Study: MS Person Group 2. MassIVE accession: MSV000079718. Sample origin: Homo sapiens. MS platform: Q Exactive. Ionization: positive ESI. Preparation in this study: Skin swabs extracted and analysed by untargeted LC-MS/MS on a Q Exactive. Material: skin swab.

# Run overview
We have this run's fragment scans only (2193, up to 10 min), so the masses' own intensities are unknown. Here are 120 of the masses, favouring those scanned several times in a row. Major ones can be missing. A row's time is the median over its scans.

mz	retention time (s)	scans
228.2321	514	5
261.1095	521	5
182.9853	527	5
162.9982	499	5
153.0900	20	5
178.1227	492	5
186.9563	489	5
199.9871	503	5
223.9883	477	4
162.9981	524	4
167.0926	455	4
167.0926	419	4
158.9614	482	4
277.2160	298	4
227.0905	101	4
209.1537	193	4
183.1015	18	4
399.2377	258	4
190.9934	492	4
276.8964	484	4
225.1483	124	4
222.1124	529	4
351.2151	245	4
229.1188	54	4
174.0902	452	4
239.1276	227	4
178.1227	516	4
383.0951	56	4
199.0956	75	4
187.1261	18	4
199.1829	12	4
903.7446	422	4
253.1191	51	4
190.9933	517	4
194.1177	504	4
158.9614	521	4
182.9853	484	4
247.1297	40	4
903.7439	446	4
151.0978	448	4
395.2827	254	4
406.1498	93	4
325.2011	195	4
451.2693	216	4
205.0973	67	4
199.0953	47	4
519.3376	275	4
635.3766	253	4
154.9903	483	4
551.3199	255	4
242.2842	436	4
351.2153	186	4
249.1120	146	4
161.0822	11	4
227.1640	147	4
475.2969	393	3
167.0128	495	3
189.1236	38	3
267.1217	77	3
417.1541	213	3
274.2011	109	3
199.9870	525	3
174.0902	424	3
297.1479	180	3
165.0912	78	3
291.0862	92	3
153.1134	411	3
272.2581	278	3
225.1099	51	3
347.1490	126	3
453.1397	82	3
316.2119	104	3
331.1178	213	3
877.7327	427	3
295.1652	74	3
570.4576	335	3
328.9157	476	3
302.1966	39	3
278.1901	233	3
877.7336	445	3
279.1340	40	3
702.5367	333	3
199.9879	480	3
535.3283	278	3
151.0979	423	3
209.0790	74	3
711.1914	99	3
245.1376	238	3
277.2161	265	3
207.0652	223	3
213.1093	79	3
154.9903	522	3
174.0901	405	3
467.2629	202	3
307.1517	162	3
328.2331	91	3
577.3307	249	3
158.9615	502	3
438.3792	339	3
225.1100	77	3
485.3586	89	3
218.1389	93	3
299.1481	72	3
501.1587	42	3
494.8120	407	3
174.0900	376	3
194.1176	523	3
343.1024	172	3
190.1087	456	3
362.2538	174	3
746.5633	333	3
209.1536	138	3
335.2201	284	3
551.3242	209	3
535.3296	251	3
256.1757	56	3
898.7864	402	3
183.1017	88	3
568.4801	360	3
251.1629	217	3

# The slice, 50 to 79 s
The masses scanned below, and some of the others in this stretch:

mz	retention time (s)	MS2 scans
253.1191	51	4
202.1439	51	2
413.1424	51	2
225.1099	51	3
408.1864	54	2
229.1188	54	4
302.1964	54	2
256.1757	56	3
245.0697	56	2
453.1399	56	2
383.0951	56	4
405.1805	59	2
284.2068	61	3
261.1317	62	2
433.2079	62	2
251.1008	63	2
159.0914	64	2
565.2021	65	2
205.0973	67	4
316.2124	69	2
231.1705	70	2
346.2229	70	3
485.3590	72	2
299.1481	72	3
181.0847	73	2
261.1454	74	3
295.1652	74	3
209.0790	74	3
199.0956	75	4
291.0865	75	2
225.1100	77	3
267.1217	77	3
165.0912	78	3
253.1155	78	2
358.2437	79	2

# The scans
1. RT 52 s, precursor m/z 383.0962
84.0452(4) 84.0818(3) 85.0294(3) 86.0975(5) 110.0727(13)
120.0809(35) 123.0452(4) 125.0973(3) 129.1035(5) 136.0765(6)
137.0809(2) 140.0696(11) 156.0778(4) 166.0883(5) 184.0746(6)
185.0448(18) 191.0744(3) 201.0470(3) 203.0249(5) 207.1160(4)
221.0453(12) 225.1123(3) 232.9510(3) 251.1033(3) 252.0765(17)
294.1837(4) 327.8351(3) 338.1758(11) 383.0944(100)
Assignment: Small ions: 136.0765 C8H10NO+, 120.0809 C8H10N+, 84.0452 C4H6NO+. Often a marker: 136.0765 (tyrosine immonium), 120.0809 (phenylalanine immonium); isomers are possible. Candidate ion formulas, none certain: C11H20N4O9P+ 0.12. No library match.

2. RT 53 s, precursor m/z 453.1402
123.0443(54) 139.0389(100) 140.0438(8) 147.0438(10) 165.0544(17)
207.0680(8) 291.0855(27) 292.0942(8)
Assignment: Fragments: 291.0855 C15H15O6+, 165.0544 C9H9O3+, 147.0438 C9H7O2+, 139.0389 C7H7O3+, 123.0443 C7H7O2+. Tentatively Catechin 7-O-glucopyranoside, OCC1OC(Oc2cc(O)c3c(c2)OC(c2ccc(O)c(O)c2)C(O)C3)C(O)C(O)C1O or a related isomer (C21H24O11, [M+H]+). Likely class: Flavonoids.

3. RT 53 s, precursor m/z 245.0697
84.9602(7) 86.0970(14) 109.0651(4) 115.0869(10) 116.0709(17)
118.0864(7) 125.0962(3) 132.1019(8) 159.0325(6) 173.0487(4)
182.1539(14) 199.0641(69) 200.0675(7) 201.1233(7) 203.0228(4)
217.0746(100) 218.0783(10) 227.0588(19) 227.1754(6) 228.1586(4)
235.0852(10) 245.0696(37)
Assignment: Reads as metal adduct ion. A better scan would help confirm this.

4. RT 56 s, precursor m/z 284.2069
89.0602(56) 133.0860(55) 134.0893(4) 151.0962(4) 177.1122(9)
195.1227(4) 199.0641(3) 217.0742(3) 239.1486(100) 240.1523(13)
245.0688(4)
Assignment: Mass differences fit C2H7N to 239.1486. Assigned product ions: 239.1486 C10H23O6+, 89.0602 C4H9O2+. [M+NH4]+ of C12H26O6; best candidate, uncertain: 3,6,9,12,15-Pentaoxaheptadecan-1-ol, CCOCCOCCOCCOCCOCCO. Likely class: Organooxygen compounds.
Ranked candidates for C12H26O6 [M+NH4]+: 3,6,9,12,15-Pentaoxaheptadecan-1-ol, CCOCCOCCOCCOCCOCCO (0.54) | not listed (0.46)

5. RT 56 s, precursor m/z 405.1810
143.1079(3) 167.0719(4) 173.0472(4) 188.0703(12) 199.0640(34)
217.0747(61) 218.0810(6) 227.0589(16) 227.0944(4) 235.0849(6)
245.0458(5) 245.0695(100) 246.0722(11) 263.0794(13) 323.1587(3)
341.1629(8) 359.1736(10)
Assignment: Candidate ion formulas, none certain: C21H26FN2O5+ 0.13. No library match.

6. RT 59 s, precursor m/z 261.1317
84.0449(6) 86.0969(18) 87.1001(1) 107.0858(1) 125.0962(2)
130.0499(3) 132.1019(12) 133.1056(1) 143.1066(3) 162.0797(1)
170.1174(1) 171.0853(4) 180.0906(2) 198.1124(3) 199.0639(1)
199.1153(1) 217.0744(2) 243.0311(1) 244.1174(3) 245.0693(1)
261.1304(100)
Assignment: Small ions: 143.1066 C8H15O2+, 132.1019 C6H14NO2+, 86.0969 C5H12N+, 84.0449 C4H6NO+. Often a marker: 86.0969 (leucine or isoleucine immonium), 84.0449 (glutamate or glutamine fragment); isomers are possible. Formula: undetermined. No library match.

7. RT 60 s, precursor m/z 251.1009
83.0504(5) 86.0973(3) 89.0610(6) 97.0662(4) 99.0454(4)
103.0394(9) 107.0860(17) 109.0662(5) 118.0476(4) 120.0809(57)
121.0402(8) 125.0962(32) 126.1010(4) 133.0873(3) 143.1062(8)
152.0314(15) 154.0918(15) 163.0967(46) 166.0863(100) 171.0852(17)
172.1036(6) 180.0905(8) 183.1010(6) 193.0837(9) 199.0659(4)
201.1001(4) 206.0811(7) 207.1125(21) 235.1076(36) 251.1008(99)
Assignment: Mass differences fit CO2 to 207.1125. Tentative composition C10H16N2NaO4+. A better scan would help confirm this.
Ranked candidates for C10H16N2O4 [M+Na]+: 3-(3,6-dioxo-5-propan-2-ylpiperazin-2-yl)propanoic acid, CC(C)C1NC(=O)C(CCC(=O)O)NC1=O (0.23) | not listed (0.77)

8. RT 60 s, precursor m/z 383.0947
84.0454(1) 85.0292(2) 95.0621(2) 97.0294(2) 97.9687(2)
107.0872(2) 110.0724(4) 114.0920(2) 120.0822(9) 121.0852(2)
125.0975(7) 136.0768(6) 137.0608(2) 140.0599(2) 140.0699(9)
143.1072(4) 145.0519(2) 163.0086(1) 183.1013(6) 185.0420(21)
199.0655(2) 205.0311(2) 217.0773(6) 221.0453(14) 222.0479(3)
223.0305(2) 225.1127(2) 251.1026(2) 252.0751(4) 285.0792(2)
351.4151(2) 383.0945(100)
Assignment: Small ions: 143.1072 C8H15O2+, 114.0920 C6H12NO+, 85.0292 C4H5O2+. Formula: undetermined. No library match.

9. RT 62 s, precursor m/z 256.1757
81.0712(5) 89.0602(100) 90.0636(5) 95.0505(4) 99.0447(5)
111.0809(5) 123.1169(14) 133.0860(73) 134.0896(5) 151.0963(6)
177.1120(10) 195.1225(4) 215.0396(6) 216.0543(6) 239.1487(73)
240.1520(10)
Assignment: Mass differences fit NH3 to 239.1487. Fragments: 239.1487 C10H23O6+, 133.0860 C6H13O3+, 123.1169 C9H15+, 89.0602 C4H9O2+. [M+NH4]+ of C10H22O6, probably pentaethylene glycol, OCCOCCOCCOCCOCCO. Likely class: Organooxygen compounds.
Ranked candidates for C10H22O6 [M+NH4]+: pentaethylene glycol, OCCOCCOCCOCCOCCO (0.79) | not listed (0.21)

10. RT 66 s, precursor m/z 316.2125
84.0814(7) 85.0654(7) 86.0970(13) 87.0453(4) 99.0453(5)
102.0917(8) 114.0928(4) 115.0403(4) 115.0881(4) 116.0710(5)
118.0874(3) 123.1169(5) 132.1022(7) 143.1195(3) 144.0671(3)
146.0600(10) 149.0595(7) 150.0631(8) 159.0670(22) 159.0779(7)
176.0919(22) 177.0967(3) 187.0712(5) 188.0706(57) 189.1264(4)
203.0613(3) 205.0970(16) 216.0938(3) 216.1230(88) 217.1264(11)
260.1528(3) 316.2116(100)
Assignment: Tentative composition C16H30NO5+. A better scan would help confirm this.
Ranked candidates for C16H29NO5 [M+H]+: COC(=O)CCC(=O)OCCN1C(C)(C)CC(O)CC1(C)C (0.23) | not listed (0.77)

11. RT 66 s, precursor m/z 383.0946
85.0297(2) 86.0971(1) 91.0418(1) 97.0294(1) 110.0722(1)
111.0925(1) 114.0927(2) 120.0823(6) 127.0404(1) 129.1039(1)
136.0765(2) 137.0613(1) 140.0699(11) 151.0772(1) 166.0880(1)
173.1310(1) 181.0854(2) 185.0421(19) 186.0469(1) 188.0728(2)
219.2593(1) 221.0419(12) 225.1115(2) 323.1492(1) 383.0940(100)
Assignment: Mass differences fit C6H10O5 to 221.0419. Small ions: 136.0765 C8H10NO+, 111.0925 C6H11N2+, 86.0971 C5H12N+. Formula: undetermined. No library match.

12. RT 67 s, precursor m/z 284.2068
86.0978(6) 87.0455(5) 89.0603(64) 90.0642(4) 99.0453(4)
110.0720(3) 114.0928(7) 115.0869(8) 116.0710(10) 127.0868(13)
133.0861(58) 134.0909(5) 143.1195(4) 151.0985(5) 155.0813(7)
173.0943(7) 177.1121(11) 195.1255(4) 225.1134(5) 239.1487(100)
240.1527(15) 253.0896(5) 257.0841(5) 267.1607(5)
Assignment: Mass differences fit C2H7N to 239.1487. C12H30NO6+; most likely C12H26O6 as [M+NH4]+. No structure assigned. A better scan would help confirm this.

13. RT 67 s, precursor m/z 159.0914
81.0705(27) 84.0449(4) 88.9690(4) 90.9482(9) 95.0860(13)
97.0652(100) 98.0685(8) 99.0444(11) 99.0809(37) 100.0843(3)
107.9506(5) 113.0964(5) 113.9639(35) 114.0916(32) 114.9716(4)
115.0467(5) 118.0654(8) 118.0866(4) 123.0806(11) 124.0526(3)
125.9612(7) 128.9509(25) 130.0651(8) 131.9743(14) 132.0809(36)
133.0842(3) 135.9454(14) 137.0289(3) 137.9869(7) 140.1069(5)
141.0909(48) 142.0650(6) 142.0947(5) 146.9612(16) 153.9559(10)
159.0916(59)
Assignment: Mass differences fit HCN to 132.0809. Composition C10H11N2+; not identified further. A better scan would help confirm this. Much of the strong signal is not assigned to this ion.

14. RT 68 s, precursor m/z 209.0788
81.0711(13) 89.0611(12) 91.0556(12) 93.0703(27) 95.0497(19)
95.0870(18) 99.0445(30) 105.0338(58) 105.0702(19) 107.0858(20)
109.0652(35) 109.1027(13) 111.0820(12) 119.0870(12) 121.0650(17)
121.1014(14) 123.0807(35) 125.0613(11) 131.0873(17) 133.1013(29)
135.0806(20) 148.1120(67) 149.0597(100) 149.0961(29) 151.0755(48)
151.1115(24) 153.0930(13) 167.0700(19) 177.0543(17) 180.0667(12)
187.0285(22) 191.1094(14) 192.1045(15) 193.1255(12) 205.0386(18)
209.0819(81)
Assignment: Small ions: 109.0652 C7H9O+, 107.0858 C8H11+, 99.0445 C5H7O2+, 95.0497 C6H7O+, 93.0703 C7H9+. Formula: undetermined. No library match.

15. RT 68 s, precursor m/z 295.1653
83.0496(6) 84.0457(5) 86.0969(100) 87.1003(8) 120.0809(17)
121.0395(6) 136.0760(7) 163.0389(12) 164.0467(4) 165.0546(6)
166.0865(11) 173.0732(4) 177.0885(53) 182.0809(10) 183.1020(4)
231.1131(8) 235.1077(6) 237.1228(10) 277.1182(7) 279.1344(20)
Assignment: Assigned ions: 279.1344 C14H19N2O4+, 86.0969 C5H12N+. Tentatively H-Leu-Tyr-OH, CC(C)CC(N)C(=O)NC(Cc1ccc(O)cc1)C(=O)O or a related isomer (C15H22N2O4, [M+H]+). Likely class: Carboxylic acids and derivatives.

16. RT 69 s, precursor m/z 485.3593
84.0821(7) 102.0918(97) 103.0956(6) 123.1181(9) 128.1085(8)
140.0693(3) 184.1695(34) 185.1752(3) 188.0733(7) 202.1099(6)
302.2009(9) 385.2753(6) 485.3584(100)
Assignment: C26H49N2O6+; most likely C26H48N2O6 as [M+H]+. No structure assigned. A better scan would help confirm this.
Ranked candidates for C26H48N2O6 [M+H]+: CC1(C)CC(OC(=O)CCC(=O)OC2CC(C)(C)N(CCO)C(C)(C)C2)CC(C)(C)N1CCO (0.40) | CCON1C(C)(C)CC(OC(=O)CCC(=O)OC2CC(C)(C)N(OCC)C(C)(C)C2)CC1(C)C (0.04) | not listed (0.56)

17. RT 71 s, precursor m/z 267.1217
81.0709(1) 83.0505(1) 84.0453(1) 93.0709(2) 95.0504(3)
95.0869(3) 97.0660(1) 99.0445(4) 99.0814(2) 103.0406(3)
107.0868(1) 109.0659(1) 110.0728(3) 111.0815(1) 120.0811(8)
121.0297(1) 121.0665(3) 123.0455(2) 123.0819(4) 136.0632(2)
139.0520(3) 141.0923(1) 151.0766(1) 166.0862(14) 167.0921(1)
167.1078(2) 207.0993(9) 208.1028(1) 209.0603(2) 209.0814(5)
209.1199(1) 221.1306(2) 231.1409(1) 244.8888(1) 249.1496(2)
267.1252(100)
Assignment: Small ions: 120.0811 C8H10N+, 99.0445 C5H7O2+. Often a marker: 120.0811 (phenylalanine immonium); isomers are possible. Formula: undetermined. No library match.

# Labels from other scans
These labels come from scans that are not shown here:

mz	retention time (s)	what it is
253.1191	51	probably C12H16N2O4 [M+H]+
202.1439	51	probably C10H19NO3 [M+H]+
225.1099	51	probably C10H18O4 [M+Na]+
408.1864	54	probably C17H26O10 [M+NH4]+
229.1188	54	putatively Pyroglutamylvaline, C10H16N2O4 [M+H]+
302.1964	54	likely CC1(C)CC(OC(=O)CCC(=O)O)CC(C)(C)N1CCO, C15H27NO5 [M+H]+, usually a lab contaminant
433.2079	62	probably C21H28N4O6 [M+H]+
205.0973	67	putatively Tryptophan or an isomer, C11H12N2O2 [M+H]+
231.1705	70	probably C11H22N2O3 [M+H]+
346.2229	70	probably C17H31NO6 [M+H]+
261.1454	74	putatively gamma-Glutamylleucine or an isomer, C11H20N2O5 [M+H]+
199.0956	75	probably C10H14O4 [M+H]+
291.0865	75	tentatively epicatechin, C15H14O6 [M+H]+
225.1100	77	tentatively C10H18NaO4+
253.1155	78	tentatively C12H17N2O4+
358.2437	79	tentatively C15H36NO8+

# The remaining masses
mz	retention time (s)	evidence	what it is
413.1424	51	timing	probably [M+Na]+ of the molecule that gives 408.1864 (C17H26O10)
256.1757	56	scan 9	likely pentaethylene glycol, C10H22O6 [M+NH4]+, usually a lab contaminant
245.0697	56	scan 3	probably a metal adduct ion
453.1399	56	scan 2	tentatively Catechin 7-O-glucopyranoside or an isomer, C21H24O11 [M+H]+
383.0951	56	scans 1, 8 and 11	not assigned
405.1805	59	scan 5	not assigned
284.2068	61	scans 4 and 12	tentatively 3,6,9,12,15-Pentaoxaheptadecan-1-ol, C12H26O6 [M+NH4]+, usually a lab contaminant
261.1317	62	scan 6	not assigned
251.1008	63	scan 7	tentatively C10H16N2NaO4+
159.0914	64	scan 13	probably C10H11N2+ (the spectrum may be mixed)
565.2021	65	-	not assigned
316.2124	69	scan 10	tentatively C16H30NO5+
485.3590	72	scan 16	probably C26H48N2O6 [M+H]+
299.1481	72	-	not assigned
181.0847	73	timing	probably [M+H-H2O]+ of the molecule that gives 199.0956 (C10H14O4)
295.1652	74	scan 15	tentatively H-Leu-Tyr-OH or an isomer, C15H22N2O4 [M+H]+
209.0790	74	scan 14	not assigned
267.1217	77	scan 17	not assigned
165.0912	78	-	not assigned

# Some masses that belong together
- At 54 s, 2 masses probably come from one molecule, C17H26O10: 408.1864 [M+NH4]+ and 413.1424 [M+Na]+.
- At 75 s, 2 masses probably come from one molecule, C10H14O4: 199.0956 [M+H]+ and 181.0847 [M+H-H2O]+.